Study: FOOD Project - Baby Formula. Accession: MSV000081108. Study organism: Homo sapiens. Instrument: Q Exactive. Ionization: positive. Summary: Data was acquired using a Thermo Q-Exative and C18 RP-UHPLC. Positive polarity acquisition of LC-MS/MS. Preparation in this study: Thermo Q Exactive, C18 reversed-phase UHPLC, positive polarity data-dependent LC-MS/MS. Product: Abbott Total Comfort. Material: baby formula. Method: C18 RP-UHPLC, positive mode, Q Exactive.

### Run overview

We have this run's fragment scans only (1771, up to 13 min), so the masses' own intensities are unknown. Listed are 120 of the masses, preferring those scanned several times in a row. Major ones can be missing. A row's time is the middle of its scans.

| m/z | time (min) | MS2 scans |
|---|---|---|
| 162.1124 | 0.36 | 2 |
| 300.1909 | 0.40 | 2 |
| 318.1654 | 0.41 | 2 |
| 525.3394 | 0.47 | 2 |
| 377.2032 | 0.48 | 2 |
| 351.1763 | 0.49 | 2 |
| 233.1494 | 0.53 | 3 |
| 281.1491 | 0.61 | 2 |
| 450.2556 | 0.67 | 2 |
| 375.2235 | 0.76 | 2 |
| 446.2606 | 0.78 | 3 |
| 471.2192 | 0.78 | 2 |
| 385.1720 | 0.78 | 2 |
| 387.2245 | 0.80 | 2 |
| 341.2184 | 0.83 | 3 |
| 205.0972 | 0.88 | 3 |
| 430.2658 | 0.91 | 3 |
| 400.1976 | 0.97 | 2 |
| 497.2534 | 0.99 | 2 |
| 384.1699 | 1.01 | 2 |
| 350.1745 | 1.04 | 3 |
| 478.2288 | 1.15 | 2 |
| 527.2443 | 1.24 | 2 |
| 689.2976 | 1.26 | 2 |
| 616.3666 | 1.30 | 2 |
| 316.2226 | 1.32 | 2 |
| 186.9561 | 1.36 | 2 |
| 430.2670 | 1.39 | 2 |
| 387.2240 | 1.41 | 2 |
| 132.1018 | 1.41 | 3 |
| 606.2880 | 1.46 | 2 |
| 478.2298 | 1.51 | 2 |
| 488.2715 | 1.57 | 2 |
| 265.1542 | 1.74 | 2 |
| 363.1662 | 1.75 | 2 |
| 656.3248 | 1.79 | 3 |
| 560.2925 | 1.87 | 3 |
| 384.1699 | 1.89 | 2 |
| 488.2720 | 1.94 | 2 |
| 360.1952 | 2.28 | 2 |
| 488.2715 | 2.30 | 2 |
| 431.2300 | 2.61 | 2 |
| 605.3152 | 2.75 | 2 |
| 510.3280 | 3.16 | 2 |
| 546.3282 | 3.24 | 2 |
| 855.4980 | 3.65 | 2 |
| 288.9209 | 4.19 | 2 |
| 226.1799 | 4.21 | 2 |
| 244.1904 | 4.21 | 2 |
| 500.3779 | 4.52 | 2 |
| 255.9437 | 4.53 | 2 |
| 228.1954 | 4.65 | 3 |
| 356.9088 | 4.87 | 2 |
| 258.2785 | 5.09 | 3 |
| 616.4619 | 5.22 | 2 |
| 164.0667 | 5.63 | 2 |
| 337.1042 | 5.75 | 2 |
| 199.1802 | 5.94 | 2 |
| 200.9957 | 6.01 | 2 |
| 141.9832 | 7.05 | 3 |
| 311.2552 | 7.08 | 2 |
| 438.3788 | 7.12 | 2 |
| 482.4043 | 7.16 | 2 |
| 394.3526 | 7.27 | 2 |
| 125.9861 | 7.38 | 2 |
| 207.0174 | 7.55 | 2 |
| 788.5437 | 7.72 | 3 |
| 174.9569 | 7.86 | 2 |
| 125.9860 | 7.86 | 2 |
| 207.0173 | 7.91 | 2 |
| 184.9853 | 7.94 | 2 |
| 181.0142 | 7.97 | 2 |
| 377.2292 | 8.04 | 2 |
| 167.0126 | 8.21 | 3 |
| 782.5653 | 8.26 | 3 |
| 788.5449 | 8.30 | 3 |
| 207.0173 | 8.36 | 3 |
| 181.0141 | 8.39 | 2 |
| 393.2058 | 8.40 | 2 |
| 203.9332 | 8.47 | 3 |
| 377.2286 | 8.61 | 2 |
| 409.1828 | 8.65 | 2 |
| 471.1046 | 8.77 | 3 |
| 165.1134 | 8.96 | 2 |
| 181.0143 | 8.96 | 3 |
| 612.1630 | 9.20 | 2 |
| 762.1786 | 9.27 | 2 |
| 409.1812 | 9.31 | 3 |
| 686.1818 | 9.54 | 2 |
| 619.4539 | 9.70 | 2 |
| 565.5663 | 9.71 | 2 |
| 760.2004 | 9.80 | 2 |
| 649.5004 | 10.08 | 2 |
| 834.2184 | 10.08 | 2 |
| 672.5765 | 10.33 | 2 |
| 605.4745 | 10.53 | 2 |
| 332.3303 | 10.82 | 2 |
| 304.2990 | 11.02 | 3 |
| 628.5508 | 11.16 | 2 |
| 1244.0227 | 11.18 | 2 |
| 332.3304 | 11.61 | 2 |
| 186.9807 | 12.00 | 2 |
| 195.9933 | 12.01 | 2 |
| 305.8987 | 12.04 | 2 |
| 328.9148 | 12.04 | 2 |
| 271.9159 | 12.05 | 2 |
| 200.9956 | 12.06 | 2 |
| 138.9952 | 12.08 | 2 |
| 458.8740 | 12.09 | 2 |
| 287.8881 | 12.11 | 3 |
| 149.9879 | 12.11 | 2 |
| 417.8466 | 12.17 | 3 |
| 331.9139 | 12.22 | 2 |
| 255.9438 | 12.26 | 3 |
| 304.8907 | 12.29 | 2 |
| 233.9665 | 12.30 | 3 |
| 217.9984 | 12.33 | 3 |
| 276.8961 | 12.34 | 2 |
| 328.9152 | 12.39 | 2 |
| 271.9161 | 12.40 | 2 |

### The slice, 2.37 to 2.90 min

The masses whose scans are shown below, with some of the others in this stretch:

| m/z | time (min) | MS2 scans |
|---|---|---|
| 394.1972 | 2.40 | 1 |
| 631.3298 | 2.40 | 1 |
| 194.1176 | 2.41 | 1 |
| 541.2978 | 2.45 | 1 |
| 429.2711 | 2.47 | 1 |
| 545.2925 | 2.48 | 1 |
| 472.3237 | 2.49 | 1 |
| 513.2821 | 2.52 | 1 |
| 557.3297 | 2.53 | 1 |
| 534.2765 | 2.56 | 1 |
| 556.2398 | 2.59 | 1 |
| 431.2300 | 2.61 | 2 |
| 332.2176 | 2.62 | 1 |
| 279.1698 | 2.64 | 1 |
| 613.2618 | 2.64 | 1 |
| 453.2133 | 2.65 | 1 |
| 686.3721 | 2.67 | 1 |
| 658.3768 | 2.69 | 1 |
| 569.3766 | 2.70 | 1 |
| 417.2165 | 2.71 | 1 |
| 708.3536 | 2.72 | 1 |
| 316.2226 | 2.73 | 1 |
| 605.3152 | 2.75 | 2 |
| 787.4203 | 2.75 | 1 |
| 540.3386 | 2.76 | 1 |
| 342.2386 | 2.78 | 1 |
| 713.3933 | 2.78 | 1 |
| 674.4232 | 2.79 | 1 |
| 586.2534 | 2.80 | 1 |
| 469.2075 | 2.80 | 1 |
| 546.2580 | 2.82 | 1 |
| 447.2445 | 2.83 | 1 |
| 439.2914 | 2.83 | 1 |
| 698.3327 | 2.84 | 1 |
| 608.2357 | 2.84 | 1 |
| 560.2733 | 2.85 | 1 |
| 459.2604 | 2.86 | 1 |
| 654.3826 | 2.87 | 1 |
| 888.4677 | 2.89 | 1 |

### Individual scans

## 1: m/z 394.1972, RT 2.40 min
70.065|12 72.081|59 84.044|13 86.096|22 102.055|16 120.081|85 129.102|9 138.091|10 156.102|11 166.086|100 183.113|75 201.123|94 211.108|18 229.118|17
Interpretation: Neutral formula C19H27N3O6 ([M+H]+); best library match Glu-Val-Phe, SMILES CC(C)C(NC(=O)C(N)CCC(=O)O)C(=O)NC(Cc1ccccc1)C(=O)O.
Fragment ions: 229.118 C10H17N2O4+ from *C(=O)C(NC(=O)C(N)CCC(=O)O)C(C)C | 211.108 C10H15N2O3+ | 201.123 C9H17N2O3+ from *C(NC(=O)C(N)CCC(=O)O)C(C)C | 183.113 C9H15N2O2+ | 166.086 C9H12NO2+ from *NC(Cc1ccccc1)C(=O)O | 156.102 C8H14NO2+ | 138.091 C8H12NO+ | 129.102 C6H13N2O+ | 120.081 C8H10N+ phenylalanine immonium | 102.055 C4H8NO2+ from *C(N)CCC(=O)O | 86.096 C5H12N+ | 84.044 C4H6NO+ | 72.081 C4H10N+ valine immonium | 70.065 C4H8N+

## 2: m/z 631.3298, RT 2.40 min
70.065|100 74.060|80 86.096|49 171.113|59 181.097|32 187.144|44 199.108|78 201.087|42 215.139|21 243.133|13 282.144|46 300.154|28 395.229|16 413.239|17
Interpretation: Likely formula C27H46N6O11 ([M+H]+, ion C27H47N6O11+). Likely class: Polypeptides.
Fragment ions: 282.144 C13H20N3O4+ | 243.133 C11H19N2O4+ | 215.139 C10H19N2O3+ | 201.087 C8H13N2O4+ | 199.108 C9H15N2O3+ | 187.144 C9H19N2O2+ | 181.097 C9H13N2O2+ | 171.113 C8H15N2O2+ | 86.096 C5H12N+ | 74.060 C3H8NO+ | 70.065 C4H8N+

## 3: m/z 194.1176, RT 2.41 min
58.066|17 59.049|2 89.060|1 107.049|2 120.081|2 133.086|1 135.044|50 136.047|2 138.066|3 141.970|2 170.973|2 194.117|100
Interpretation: [M]+ of C11H16NO2; best candidate, uncertain: (4-carboxyphenyl)methyl-trimethylazanium, C[N+](C)(C)Cc1ccc(C(=O)O)cc1.
Ranked candidates for C11H16NO2 [M]+: 0.57 (4-carboxyphenyl)methyl-trimethylazanium, C[N+](C)(C)Cc1ccc(C(=O)O)cc1 | 0.06 (3-carboxyphenyl)methyl-trimethylazanium, C[N+](C)(C)Cc1cccc(C(=O)O)c1 | 0.37 something else
Fragment ions: 194.117 precursor | 135.044 C8H7O2+ (loss of C3H9N) | 58.066 C3H8N+

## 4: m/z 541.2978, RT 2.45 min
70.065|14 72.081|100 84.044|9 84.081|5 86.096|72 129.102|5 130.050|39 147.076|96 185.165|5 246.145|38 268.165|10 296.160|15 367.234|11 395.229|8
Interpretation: Likely formula C24H40N6O8 ([M+H]+, ion C24H41N6O8+).
Fragment ions: 395.229 C19H31N4O5+ | 296.160 C14H22N3O4+ | 268.165 C13H22N3O3+ | 246.145 C10H20N3O4+ | 185.165 C10H21N2O+ | 147.076 C5H11N2O3+ | 130.050 C5H8NO3+ | 129.102 C6H13N2O+ | 86.096 C5H12N+ | 84.081 C5H10N+ | 84.044 C4H6NO+ | 72.081 C4H10N+ | 70.065 C4H8N+

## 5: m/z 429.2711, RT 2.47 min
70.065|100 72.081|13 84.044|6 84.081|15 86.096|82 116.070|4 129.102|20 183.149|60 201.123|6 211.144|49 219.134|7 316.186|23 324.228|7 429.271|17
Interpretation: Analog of diprotin A (CCC(C)C(N)C(=O)N1CCCC1C(=O)NC(C(=O)O)C(C)CC); mass difference +87.0320, +C3H5NO2. Formula C20H36N4O6, [M+H]+. The formula is firmer than the structure.
Fragment ions: 429.271 precursor | 316.186 C14H26N3O5+ | 219.134 C9H19N2O4+ | 211.144 C11H19N2O2+ | 183.149 C10H19N2O+ | 129.102 C6H13N2O+ | 116.070 C5H10NO2+ | 86.096 C5H12N+ | 84.081 C5H10N+ | 84.044 C4H6NO+ | 72.081 C4H10N+ | 70.065 C4H8N+

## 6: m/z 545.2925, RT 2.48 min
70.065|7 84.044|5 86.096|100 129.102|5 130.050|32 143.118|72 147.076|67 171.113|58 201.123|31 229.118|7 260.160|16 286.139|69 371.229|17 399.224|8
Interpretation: Likely formula C23H40N6O9 ([M+H]+, ion C23H41N6O9+).
Fragment ions: 399.224 C18H31N4O6+ | 286.139 C12H20N3O5+ | 260.160 C11H22N3O4+ | 229.118 C10H17N2O4+ | 201.123 C9H17N2O3+ | 171.113 C8H15N2O2+ | 147.076 C5H11N2O3+ | 143.118 C7H15N2O+ | 130.050 C5H8NO3+ | 129.102 C6H13N2O+ | 86.096 C5H12N+ | 84.044 C4H6NO+ | 70.065 C4H8N+

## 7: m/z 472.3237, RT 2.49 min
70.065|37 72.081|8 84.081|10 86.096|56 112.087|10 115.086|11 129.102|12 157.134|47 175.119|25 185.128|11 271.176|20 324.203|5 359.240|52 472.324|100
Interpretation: Likely formula C21H41N7O5 ([M+H]+, ion C21H42N7O5+).
Fragment ions: 472.324 precursor | 359.240 C15H31N6O4+ | 324.203 C15H26N5O3+ | 271.176 C12H23N4O3+ | 185.128 C9H17N2O2+ | 175.119 C6H15N4O2+ | 157.134 C8H17N2O+ | 129.102 C6H13N2O+ | 115.086 C5H11N2O+ | 112.087 C5H10N3+ | 86.096 C5H12N+ | 84.081 C5H10N+ | 72.081 C4H10N+ | 70.065 C4H8N+

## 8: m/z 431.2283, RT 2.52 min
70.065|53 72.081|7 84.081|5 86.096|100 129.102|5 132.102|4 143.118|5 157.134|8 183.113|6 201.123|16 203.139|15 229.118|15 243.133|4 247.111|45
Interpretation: Small ions: 157.134 C8H17N2O+, 129.102 C6H13N2O+, 86.096 C5H12N+, 72.081 C4H10N+, 70.065 C4H8N+. Often a marker: 86.096 (leucine or isoleucine immonium), 70.065 (proline immonium); isomers are possible. Tentative formulas, best first: C22H31N4O5+, score 0.17; C19H33N6NaO2P+, score 0.12. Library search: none.

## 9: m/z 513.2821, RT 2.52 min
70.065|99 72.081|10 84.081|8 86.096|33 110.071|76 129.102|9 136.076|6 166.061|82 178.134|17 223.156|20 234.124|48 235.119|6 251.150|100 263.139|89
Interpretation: Tentatively Angiotensin I/II (5-8), CCC(C)C(N)C(=O)NC(Cc1cnc[nH]1)C(=O)N1CCCC1C(=O)NC(Cc1ccccc1)C(=O)O or a related isomer (C26H36N6O5, [M+H]+).
Fragment ions: 263.139 C14H19N2O3+ | 251.150 C12H19N4O2+ | 235.119 C11H15N4O2+ | 234.124 C12H16N3O2+ | 223.156 C11H19N4O+ | 178.134 C10H16N3+ | 166.061 C7H8N3O2+ | 136.076 C8H10NO+ | 129.102 C6H13N2O+ | 110.071 C5H8N3+ | 86.096 C5H12N+ | 84.081 C5H10N+ | 72.081 C4H10N+ | 70.065 C4H8N+

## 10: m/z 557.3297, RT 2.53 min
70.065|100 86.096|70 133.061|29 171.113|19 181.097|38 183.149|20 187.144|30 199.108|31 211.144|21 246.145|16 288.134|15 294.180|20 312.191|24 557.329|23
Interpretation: Likely formula C25H44N6O8 ([M+H]+, ion C25H45N6O8+).
Fragment ions: 557.329 precursor | 312.191 C15H26N3O4+ | 288.134 C15H18N3O3+ | 246.145 C10H20N3O4+ | 211.144 C11H19N2O2+ | 199.108 C9H15N2O3+ | 187.144 C9H19N2O2+ | 183.149 C10H19N2O+ | 181.097 C9H13N2O2+ | 171.113 C8H15N2O2+ | 133.061 C4H9N2O3+ | 86.096 C5H12N+ | 70.065 C4H8N+

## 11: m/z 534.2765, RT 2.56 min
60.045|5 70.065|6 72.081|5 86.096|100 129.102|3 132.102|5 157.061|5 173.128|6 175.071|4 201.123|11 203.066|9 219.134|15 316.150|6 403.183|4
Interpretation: Likely formula C22H39N5O10 ([M+H]+, ion C22H40N5O10+).
Fragment ions: 316.150 C13H22N3O6+ | 219.134 C9H19N2O4+ | 203.066 C7H11N2O5+ | 201.123 C9H17N2O3+ | 175.071 C6H11N2O4+ | 173.128 C8H17N2O2+ | 157.061 C6H9N2O3+ | 132.102 C6H14NO2+ | 86.096 C5H12N+ | 72.081 C4H10N+ | 70.065 C4H8N+ | 60.045 C2H6NO+

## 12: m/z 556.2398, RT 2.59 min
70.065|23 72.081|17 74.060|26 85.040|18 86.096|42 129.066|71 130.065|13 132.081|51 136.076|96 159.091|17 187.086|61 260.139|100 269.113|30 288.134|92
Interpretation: Likely formula C27H33N5O8 ([M+H]+, ion C27H34N5O8+).
Ranked candidates for C27H33N5O8 [M+H]+: 0.22 CC(O)C(N)C(=O)NC(Cc1c[nH]c2ccccc12)C(=O)NC(Cc1ccc(O)cc1)C(=O)NC(CO)C(=O)O (in silico) | 0.78 something else
Fragment ions: 288.134 C15H18N3O3+ | 269.113 C12H17N2O5+ | 260.139 C14H18N3O2+ | 187.086 C11H11N2O+ | 159.091 C10H11N2+ | 136.076 C8H10NO+ | 132.081 C9H10N+ | 130.065 C9H8N+ | 129.066 C5H9N2O2+ | 86.096 C5H12N+ | 85.040 C3H5N2O+ | 74.060 C3H8NO+ | 72.081 C4H10N+ | 70.065 C4H8N+

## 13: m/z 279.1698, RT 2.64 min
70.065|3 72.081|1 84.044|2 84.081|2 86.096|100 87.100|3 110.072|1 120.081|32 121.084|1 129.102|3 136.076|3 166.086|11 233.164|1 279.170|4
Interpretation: Level 2: H-Leu-Phe-OH | C15H22N2O3 | [M+H]+ | CC(C)CC(N)C(=O)NC(Cc1ccccc1)C(=O)O Regioisomers cannot be ruled out by MS2.
Fragment ions: 279.170 precursor | 166.086 C9H12NO2+ | 136.076 C8H10NO+ | 129.102 C6H13N2O+ | 120.081 C8H10N+ | 86.096 C5H12N+ | 84.081 C5H10N+ | 84.044 C4H6NO+ | 72.081 C4H10N+ | 70.065 C4H8N+

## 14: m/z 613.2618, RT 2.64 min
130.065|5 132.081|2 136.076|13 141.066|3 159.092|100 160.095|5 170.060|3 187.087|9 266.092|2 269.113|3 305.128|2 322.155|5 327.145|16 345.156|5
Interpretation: Small ions: 159.092 C10H11N2+, 136.076 C8H10NO+. Often a marker: 159.092 (tryptophan immonium); isomers are possible. No confident formula. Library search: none.

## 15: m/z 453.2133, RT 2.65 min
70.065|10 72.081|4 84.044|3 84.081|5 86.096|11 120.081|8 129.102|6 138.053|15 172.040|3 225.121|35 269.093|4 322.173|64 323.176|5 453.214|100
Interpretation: Tentatively CSCCC(NC(=O)C1CCCN1C(=O)C(CC(C)C)NC(=O)C(C)N)C(=O)O or a related isomer (C19H34N4O5S, [M+Na]+). This ion alone may not settle the call.
Fragment ions: 453.214 precursor | 322.173 C14H25N3NaO4+ | 225.121 C9H18N2NaO3+ | 172.040 C5H11NNaO2S+ | 138.053 C5H9NNaO2+ | 129.102 C6H13N2O+ | 120.081 C8H10N+ | 86.096 C5H12N+ | 84.081 C5H10N+ | 84.044 C4H6NO+ | 72.081 C4H10N+ | 70.065 C4H8N+

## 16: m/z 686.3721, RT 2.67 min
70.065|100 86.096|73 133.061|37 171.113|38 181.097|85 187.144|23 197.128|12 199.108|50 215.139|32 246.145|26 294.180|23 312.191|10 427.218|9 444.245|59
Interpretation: Small ions: 171.113 C8H15N2O2+, 86.096 C5H12N+, 70.065 C4H8N+. Often a marker: 86.096 (leucine or isoleucine immonium), 70.065 (proline immonium); isomers are possible. No confident formula. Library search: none.

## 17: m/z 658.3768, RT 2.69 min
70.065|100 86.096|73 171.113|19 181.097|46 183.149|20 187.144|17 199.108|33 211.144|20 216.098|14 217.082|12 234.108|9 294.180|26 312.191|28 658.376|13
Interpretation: Likely formula C29H51N7O10 ([M+H]+, ion C29H52N7O10+).
Fragment ions: 658.376 precursor | 312.191 C15H26N3O4+ | 294.180 C15H24N3O3+ | 234.108 C8H16N3O5+ | 217.082 C8H13N2O5+ | 216.098 C8H14N3O4+ | 211.144 C11H19N2O2+ | 199.108 C9H15N2O3+ | 187.144 C9H19N2O2+ | 183.149 C10H19N2O+ | 181.097 C9H13N2O2+ | 171.113 C8H15N2O2+ | 86.096 C5H12N+ | 70.065 C4H8N+

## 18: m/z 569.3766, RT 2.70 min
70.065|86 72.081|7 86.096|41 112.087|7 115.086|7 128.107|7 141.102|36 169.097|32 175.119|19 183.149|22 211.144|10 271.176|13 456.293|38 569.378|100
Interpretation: Likely formula C26H48N8O6 ([M+H]+, ion C26H49N8O6+).
Fragment ions: 569.378 precursor | 456.293 C20H38N7O5+ | 271.176 C12H23N4O3+ | 211.144 C11H19N2O2+ | 183.149 C10H19N2O+ | 175.119 C6H15N4O2+ | 169.097 C8H13N2O2+ | 141.102 C7H13N2O+ | 128.107 C7H14NO+ | 115.086 C5H11N2O+ | 112.087 C5H10N3+ | 86.096 C5H12N+ | 72.081 C4H10N+ | 70.065 C4H8N+

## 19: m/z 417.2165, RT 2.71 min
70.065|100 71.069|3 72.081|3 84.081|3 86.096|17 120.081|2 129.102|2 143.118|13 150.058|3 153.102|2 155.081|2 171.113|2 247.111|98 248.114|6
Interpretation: Likely formula C18H32N4O5S ([M+H]+, ion C18H33N4O5S+).
Fragment ions: 247.111 C10H19N2O3S+ | 143.118 C7H15N2O+ | 86.096 C5H12N+ | 70.065 C4H8N+

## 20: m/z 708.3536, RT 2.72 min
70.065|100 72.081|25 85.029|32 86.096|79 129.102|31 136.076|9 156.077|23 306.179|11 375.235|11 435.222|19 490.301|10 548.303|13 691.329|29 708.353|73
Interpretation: Precursor loses NH3 to 691.329. Small ions: 156.077 C6H10N3O2+, 136.076 C8H10NO+, 129.102 C6H13N2O+, 86.096 C5H12N+, 85.029 C4H5O2+, 72.081 C4H10N+, 70.065 C4H8N+. Often a marker: 86.096 (leucine or isoleucine immonium), 70.065 (proline immonium); isomers are possible. Tentative formulas, best first: C31H54N3O15+, score 0.44. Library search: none.

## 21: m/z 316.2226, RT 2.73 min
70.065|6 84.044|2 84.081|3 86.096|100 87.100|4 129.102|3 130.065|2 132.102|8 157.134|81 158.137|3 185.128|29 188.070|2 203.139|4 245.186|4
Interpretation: Likely formula C15H29N3O4 ([M+H]+, ion C15H30N3O4+).
Ranked candidates for C15H29N3O4 [M+H]+: 0.08 Ala-Ile-Ile, CCC(C)C(NC(=O)C(NC(=O)C(C)N)C(C)CC)C(=O)O | 0.06 Ala-Ile-Leu, CCC(C)C(NC(=O)C(C)N)C(=O)NC(CC(C)C)C(=O)O | 0.05 Ala-Leu-Ile, CCC(C)C(NC(=O)C(CC(C)C)NC(=O)C(C)N)C(=O)O | 0.03 Ala-Leu-Leu, CC(C)CC(NC(=O)C(CC(C)C)NC(=O)C(C)N)C(=O)O | 0.78 something else
Fragment ions: 185.128 C9H17N2O2+ | 157.134 C8H17N2O+ | 132.102 C6H14NO2+ | 86.096 C5H12N+ | 70.065 C4H8N+

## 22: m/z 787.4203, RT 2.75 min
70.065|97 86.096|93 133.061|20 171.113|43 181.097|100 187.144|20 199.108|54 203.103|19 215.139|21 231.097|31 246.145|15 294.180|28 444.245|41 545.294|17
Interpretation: Likely formula C34H58N8O13 ([M+H]+, ion C34H59N8O13+).
Fragment ions: 294.180 C15H24N3O3+ | 246.145 C10H20N3O4+ | 231.097 C9H15N2O5+ | 215.139 C10H19N2O3+ | 203.103 C8H15N2O4+ | 199.108 C9H15N2O3+ | 187.144 C9H19N2O2+ | 181.097 C9H13N2O2+ | 171.113 C8H15N2O2+ | 133.061 C4H9N2O3+ | 86.096 C5H12N+ | 70.065 C4H8N+

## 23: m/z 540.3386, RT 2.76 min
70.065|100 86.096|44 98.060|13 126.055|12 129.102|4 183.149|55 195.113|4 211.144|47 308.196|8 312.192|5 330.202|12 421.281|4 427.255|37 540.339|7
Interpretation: Tentatively CCC(C)C(N)C(=O)N1CCCC1C(=O)N1CCCC1C(=O)NC(CC(C)C)C(=O)NC(C(=O)O)C(C)O or a related isomer (C26H45N5O7, [M+H]+).
Ranked candidates for C26H45N5O7 [M+H]+: 0.28 CCC(C)C(N)C(=O)N1CCCC1C(=O)N1CCCC1C(=O)NC(CC(C)C)C(=O)NC(C(=O)O)C(C)O | 0.03 CCC(C)C(N)C(=O)N1CCCC1C(=O)N1CCCC1C(=O)NC(C(=O)NC(C(=O)O)C(C)O)C(C)CC (in silico) | 0.03 CC(C)CC(N)C(=O)N1CCCC1C(=O)N1CCCC1C(=O)NC(CC(C)C)C(=O)NC(C(=O)O)C(C)O (in silico) | 0.66 something else
Fragment ions: 540.339 precursor | 427.255 C20H35N4O6+ | 421.281 C22H37N4O4+ | 330.202 C15H28N3O5+ | 312.192 C15H26N3O4+ | 308.196 C16H26N3O3+ | 211.144 C11H19N2O2+ | 183.149 C10H19N2O+ | 129.102 C6H13N2O+ | 126.055 C6H8NO2+ | 98.060 C5H8NO+ | 86.096 C5H12N+ | 70.065 C4H8N+

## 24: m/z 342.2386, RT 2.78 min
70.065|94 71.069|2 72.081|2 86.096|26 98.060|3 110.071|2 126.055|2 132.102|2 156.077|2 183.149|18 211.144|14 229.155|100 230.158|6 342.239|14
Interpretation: [M+H]+ of diprotin A (C17H31N3O4); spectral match. CCC(C)C(N)C(=O)N1CCCC1C(=O)NC(C(=O)O)C(C)CC No standard was run, so an isomer is possible.
Fragment ions: 342.239 precursor | 229.155 C11H21N2O3+ | 211.144 C11H19N2O2+ | 183.149 C10H19N2O+ | 132.102 C6H14NO2+ | 126.055 C6H8NO2+ | 98.060 C5H8NO+ | 86.096 C5H12N+ | 72.081 C4H10N+ | 70.065 C4H8N+

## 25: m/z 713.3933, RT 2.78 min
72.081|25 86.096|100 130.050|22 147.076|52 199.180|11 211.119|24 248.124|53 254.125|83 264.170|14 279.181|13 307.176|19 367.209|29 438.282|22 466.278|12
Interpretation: Small ions: 147.076 C5H11N2O3+, 130.050 C5H8NO3+, 86.096 C5H12N+, 72.081 C4H10N+. Often a marker: 86.096 (leucine or isoleucine immonium); isomers are possible. No confident formula. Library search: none.

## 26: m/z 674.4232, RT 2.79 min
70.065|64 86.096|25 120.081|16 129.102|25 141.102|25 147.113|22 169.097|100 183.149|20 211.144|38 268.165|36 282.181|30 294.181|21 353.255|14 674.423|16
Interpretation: Tentatively CCC(C)C(N)C(=O)N1CCCC1C(=O)NC(C)C(=O)NC(C(=O)NC(Cc1ccccc1)C(=O)NC(CCCCN)C(=O)O)C(C)C or a related isomer (C34H55N7O7, [M+H]+).
Fragment ions: 674.423 precursor | 294.181 C15H24N3O3+ | 282.181 C14H24N3O3+ | 268.165 C13H22N3O3+ | 211.144 C11H19N2O2+ | 183.149 C10H19N2O+ | 169.097 C8H13N2O2+ | 147.113 C6H15N2O2+ | 141.102 C7H13N2O+ | 129.102 C6H13N2O+ | 120.081 C8H10N+ | 86.096 C5H12N+ | 70.065 C4H8N+

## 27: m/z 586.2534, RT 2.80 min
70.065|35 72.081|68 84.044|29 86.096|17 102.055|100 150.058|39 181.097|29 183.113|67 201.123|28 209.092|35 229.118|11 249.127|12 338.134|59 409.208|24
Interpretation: Best ion formula, uncertain: C25H40N5O9S+.
Ranked candidates for C25H39N5O9S [M+H]+: 0.10 CSCCC(NC(=O)C(NC(=O)C(CCC(=O)O)NC(=O)C1CCCN1C(=O)C1CCC(=O)N1)C(C)C)C(=O)O (in silico) | 0.90 something else
Fragment ions: 409.208 C19H29N4O6+ | 338.134 C15H20N3O6+ | 229.118 C10H17N2O4+ | 209.092 C10H13N2O3+ | 201.123 C9H17N2O3+ | 183.113 C9H15N2O2+ | 181.097 C9H13N2O2+ | 150.058 C5H12NO2S+ | 102.055 C4H8NO2+ | 86.096 C5H12N+ | 84.044 C4H6NO+ | 72.081 C4H10N+ | 70.065 C4H8N+

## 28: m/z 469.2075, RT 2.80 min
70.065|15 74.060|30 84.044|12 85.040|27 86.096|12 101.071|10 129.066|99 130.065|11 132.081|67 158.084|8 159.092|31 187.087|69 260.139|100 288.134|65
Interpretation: Tentatively CC(O)C(N)C(=O)NC(Cc1c[nH]c2ccccc12)C(=O)NC(Cc1ccc(O)cc1)C(=O)O or a related isomer (C24H28N4O6, [M+H]+).
Fragment ions: 288.134 C15H18N3O3+ | 260.139 C14H18N3O2+ | 187.087 C11H11N2O+ | 159.092 C10H11N2+ | 132.081 C9H10N+ | 130.065 C9H8N+ | 129.066 C5H9N2O2+ | 101.071 C4H9N2O+ | 86.096 C5H12N+ | 85.040 C3H5N2O+ | 84.044 C4H6NO+ | 74.060 C3H8NO+ | 70.065 C4H8N+

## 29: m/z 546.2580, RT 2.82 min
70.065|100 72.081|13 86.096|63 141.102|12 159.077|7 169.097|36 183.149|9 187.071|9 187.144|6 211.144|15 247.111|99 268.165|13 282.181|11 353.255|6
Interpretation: Likely formula C23H39N5O8S ([M+H]+, ion C23H40N5O8S+).
Fragment ions: 282.181 C14H24N3O3+ | 268.165 C13H22N3O3+ | 211.144 C11H19N2O2+ | 187.144 C9H19N2O2+ | 187.071 C7H11N2O4+ | 183.149 C10H19N2O+ | 169.097 C8H13N2O2+ | 159.077 C6H11N2O3+ | 141.102 C7H13N2O+ | 86.096 C5H12N+ | 72.081 C4H10N+ | 70.065 C4H8N+

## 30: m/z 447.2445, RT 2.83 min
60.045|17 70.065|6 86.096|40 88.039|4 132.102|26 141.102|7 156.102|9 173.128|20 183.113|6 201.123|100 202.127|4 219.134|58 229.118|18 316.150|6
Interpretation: Likely formula C19H34N4O8 ([M+H]+, ion C19H35N4O8+). Likely class: Polypeptides.
Fragment ions: 316.150 C13H22N3O6+ | 229.118 C10H17N2O4+ | 219.134 C9H19N2O4+ | 201.123 C9H17N2O3+ | 183.113 C9H15N2O2+ | 173.128 C8H17N2O2+ | 156.102 C8H14NO2+ | 141.102 C7H13N2O+ | 132.102 C6H14NO2+ | 86.096 C5H12N+ | 70.065 C4H8N+ | 60.045 C2H6NO+

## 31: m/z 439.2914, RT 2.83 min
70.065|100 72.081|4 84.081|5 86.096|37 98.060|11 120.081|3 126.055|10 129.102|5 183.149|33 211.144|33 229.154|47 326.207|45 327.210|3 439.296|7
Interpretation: Likely formula C22H38N4O5 ([M+H]+, ion C22H39N4O5+). Likely class: Polypeptides.
Ranked candidates for C22H38N4O5 [M+H]+: 0.04 CC(C)CC(N)C(=O)N1CCCC1C(=O)N1CCCC1C(=O)NC(CC(C)C)C(=O)O | 0.04 CCC(C)C(NC(=O)C1CCCN1C(=O)C1CCCN1C(=O)C(N)CC(C)C)C(=O)O (in silico) | 0.03 CCC(C)C(N)C(=O)N1CCCC1C(=O)N1CCCC1C(=O)NC(C(=O)O)C(C)CC (in silico) | 0.03 CCC(C)C(N)C(=O)N1CCCC1C(=O)N1CCCC1C(=O)NC(CC(C)C)C(=O)O (in silico) | 0.86 something else
Fragment ions: 439.296 precursor | 326.207 C16H28N3O4+ | 229.154 C11H21N2O3+ | 211.144 C11H19N2O2+ | 183.149 C10H19N2O+ | 129.102 C6H13N2O+ | 126.055 C6H8NO2+ | 98.060 C5H8NO+ | 86.096 C5H12N+ | 84.081 C5H10N+ | 72.081 C4H10N+ | 70.065 C4H8N+

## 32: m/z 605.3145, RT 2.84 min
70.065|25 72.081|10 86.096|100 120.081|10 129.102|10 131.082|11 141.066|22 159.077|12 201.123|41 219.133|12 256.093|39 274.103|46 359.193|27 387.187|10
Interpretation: Tentatively CCC(C)C(NC(=O)C(CC(=O)O)NC(=O)C(CO)NC(=O)C(C)N)C(=O)NC(CO)C(=O)NC(CC(C)C)C(=O)O or a related isomer (C25H44N6O11, [M+H]+).
Ranked candidates for C25H44N6O11 [M+H]+: 0.17 CCC(C)C(NC(=O)C(CC(=O)O)NC(=O)C(CO)NC(=O)C(C)N)C(=O)NC(CO)C(=O)NC(CC(C)C)C(=O)O | 0.03 CCC(C)C(NC(=O)C(CO)NC(=O)C(NC(=O)C(CC(=O)O)NC(=O)C(CO)NC(=O)C(C)N)C(C)CC)C(=O)O (in silico) | 0.80 something else
Fragment ions: 274.103 C10H16N3O6+ | 256.093 C10H14N3O5+ | 219.133 C9H19N2O4+ | 201.123 C9H17N2O3+ | 159.077 C6H11N2O3+ | 141.066 C6H9N2O2+ | 131.082 C5H11N2O2+ | 129.102 C6H13N2O+ | 120.081 C8H10N+ | 86.096 C5H12N+ | 72.081 C4H10N+ | 70.065 C4H8N+

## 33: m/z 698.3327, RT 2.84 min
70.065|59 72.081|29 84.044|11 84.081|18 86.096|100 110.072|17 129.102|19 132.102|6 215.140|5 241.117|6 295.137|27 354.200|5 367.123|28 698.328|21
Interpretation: Small ions: 132.102 C6H14NO2+, 129.102 C6H13N2O+, 110.072 C5H8N3+, 86.096 C5H12N+, 84.081 C5H10N+, 84.044 C4H6NO+, 72.081 C4H10N+, 70.065 C4H8N+. Often a marker: 110.072 (histidine immonium), 86.096 (leucine or isoleucine immonium), 84.081 (lysine or pipecolate immonium); isomers are possible. No confident formula. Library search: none.

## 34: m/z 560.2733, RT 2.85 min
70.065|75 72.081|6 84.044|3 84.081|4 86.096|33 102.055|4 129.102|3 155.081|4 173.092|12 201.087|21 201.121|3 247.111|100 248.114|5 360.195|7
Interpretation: Likely formula C24H41N5O8S ([M+H]+, ion C24H42N5O8S+).
Ranked candidates for C24H41N5O8S [M+H]+: 0.18 CCC(C)C(NC(=O)C(C)NC(=O)C(N)CCC(=O)O)C(=O)N1CCCC1C(=O)NC(CCSC)C(=O)O | 0.05 CSCCC(NC(=O)C1CCCN1C(=O)C(CC(C)C)NC(=O)C(CCC(=O)O)NC(=O)C(C)N)C(=O)O (in silico) | 0.03 CCC(C)C(NC(=O)C(CCC(=O)O)NC(=O)C(C)N)C(=O)N1CCCC1C(=O)NC(CCSC)C(=O)O (in silico) | 0.74 something else
Fragment ions: 360.195 C16H30N3O4S+ | 201.087 C8H13N2O4+ | 173.092 C7H13N2O3+ | 102.055 C4H8NO2+ | 86.096 C5H12N+ | 84.081 C5H10N+ | 72.081 C4H10N+ | 70.065 C4H8N+

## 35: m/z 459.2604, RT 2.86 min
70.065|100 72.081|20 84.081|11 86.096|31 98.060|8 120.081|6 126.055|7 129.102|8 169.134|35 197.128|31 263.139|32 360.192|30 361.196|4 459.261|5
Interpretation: Likely formula C24H34N4O5 ([M+H]+, ion C24H35N4O5+).
Ranked candidates for C24H34N4O5 [M+H]+: 0.22 CC(C)C(N)C(=O)N1CCCC1C(=O)N1CCCC1C(=O)NC(Cc1ccccc1)C(=O)O (in silico) | 0.78 something else
Fragment ions: 459.261 precursor | 360.192 C19H26N3O4+ (loss of C5H9NO) | 263.139 C14H19N2O3+ | 197.128 C10H17N2O2+ | 169.134 C9H17N2O+ | 129.102 C6H13N2O+ | 126.055 C6H8NO2+ | 120.081 C8H10N+ | 98.060 C5H8NO+ | 86.096 C5H12N+ | 84.081 C5H10N+ | 72.081 C4H10N+ | 70.065 C4H8N+

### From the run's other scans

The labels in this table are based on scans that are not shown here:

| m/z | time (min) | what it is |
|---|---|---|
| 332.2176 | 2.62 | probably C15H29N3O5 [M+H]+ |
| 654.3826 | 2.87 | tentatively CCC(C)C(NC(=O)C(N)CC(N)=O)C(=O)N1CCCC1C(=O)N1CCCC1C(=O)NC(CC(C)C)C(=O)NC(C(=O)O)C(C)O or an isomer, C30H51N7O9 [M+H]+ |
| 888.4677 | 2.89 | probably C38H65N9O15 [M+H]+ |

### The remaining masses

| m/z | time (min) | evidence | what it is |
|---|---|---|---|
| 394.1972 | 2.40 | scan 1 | putatively Glu-Val-Phe, C19H27N3O6 [M+H]+ |
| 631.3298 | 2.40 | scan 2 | probably C27H46N6O11 [M+H]+ |
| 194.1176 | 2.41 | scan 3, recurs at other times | tentatively (4-carboxyphenyl)methyl-trimethylazanium, C11H16NO2 [M]+, usually a lab contaminant (perhaps background, or a peak's tail) |
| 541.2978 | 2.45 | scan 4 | probably C24H40N6O8 [M+H]+ |
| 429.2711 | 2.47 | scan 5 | probably C20H36N4O6 [M+H]+ |
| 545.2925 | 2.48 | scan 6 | probably C23H40N6O9 [M+H]+ |
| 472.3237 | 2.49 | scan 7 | probably C21H41N7O5 [M+H]+ |
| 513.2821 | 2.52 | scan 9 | tentatively Angiotensin I/II (5-8) or an isomer, C26H36N6O5 [M+H]+ |
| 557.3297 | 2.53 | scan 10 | probably C25H44N6O8 [M+H]+ |
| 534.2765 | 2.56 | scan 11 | probably C22H39N5O10 [M+H]+ |
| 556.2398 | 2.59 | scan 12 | probably C27H33N5O8 [M+H]+ |
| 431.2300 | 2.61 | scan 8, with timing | probably [M+H]+ of the molecule that gives 453.2133 (C19H34N4O5S) |
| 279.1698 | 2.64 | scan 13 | putatively H-Leu-Phe-OH or an isomer, C15H22N2O3 [M+H]+ |
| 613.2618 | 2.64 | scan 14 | unlabelled |
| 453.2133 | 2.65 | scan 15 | tentatively CSCCC(NC(=O)C1CCCN1C(=O)C(CC(C)C)NC(=O)C(C)N)C(=O)O or an isomer, C19H34N4O5S [M+Na]+ |
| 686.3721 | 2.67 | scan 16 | unlabelled |
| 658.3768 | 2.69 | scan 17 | probably C29H51N7O10 [M+H]+ |
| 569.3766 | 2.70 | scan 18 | probably C26H48N8O6 [M+H]+ |
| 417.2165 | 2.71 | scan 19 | probably C18H32N4O5S [M+H]+ |
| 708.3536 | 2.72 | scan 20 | unlabelled |
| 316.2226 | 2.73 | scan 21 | probably C15H29N3O4 [M+H]+ |
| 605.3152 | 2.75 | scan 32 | tentatively CCC(C)C(NC(=O)C(CC(=O)O)NC(=O)C(CO)NC(=O)C(C)N)C(=O)NC(CO)C(=O)NC(CC(C)C)C(=O)O or an isomer, C25H44N6O11 [M+H]+ |
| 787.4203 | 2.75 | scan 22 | probably C34H58N8O13 [M+H]+ |
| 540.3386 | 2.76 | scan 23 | tentatively CCC(C)C(N)C(=O)N1CCCC1C(=O)N1CCCC1C(=O)NC(CC(C)C)C(=O)NC(C(=O)O)C(C)O or an isomer, C26H45N5O7 [M+H]+ |
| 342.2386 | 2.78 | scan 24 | putatively diprotin A or an isomer, C17H31N3O4 [M+H]+ |
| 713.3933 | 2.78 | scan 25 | unlabelled |
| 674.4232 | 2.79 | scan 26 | tentatively CCC(C)C(N)C(=O)N1CCCC1C(=O)NC(C)C(=O)NC(C(=O)NC(Cc1ccccc1)C(=O)NC(CCCCN)C(=O)O)C(C)C or an isomer, C34H55N7O7 [M+H]+ |
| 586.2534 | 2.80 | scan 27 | tentatively C25H40N5O9S+ |
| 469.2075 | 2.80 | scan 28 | tentatively CC(O)C(N)C(=O)NC(Cc1c[nH]c2ccccc12)C(=O)NC(Cc1ccc(O)cc1)C(=O)O or an isomer, C24H28N4O6 [M+H]+ |
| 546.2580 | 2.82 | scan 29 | probably C23H39N5O8S [M+H]+ |
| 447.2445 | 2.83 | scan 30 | probably C19H34N4O8 [M+H]+ |
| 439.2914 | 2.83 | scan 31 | probably C22H38N4O5 [M+H]+ |
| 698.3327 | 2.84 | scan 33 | unlabelled |
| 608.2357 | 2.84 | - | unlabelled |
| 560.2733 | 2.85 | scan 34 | probably C24H41N5O8S [M+H]+ |
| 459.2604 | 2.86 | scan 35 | probably C24H34N4O5 [M+H]+ |

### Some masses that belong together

- At 2.65 min, 2 masses probably come from one molecule, tentatively CSCCC(NC(=O)C1CCCN1C(=O)C(CC(C)C)NC(=O)C(C)N)C(=O)O or an isomer (C19H34N4O5S): 453.2133 [M+Na]+ and 431.2300 [M+H]+.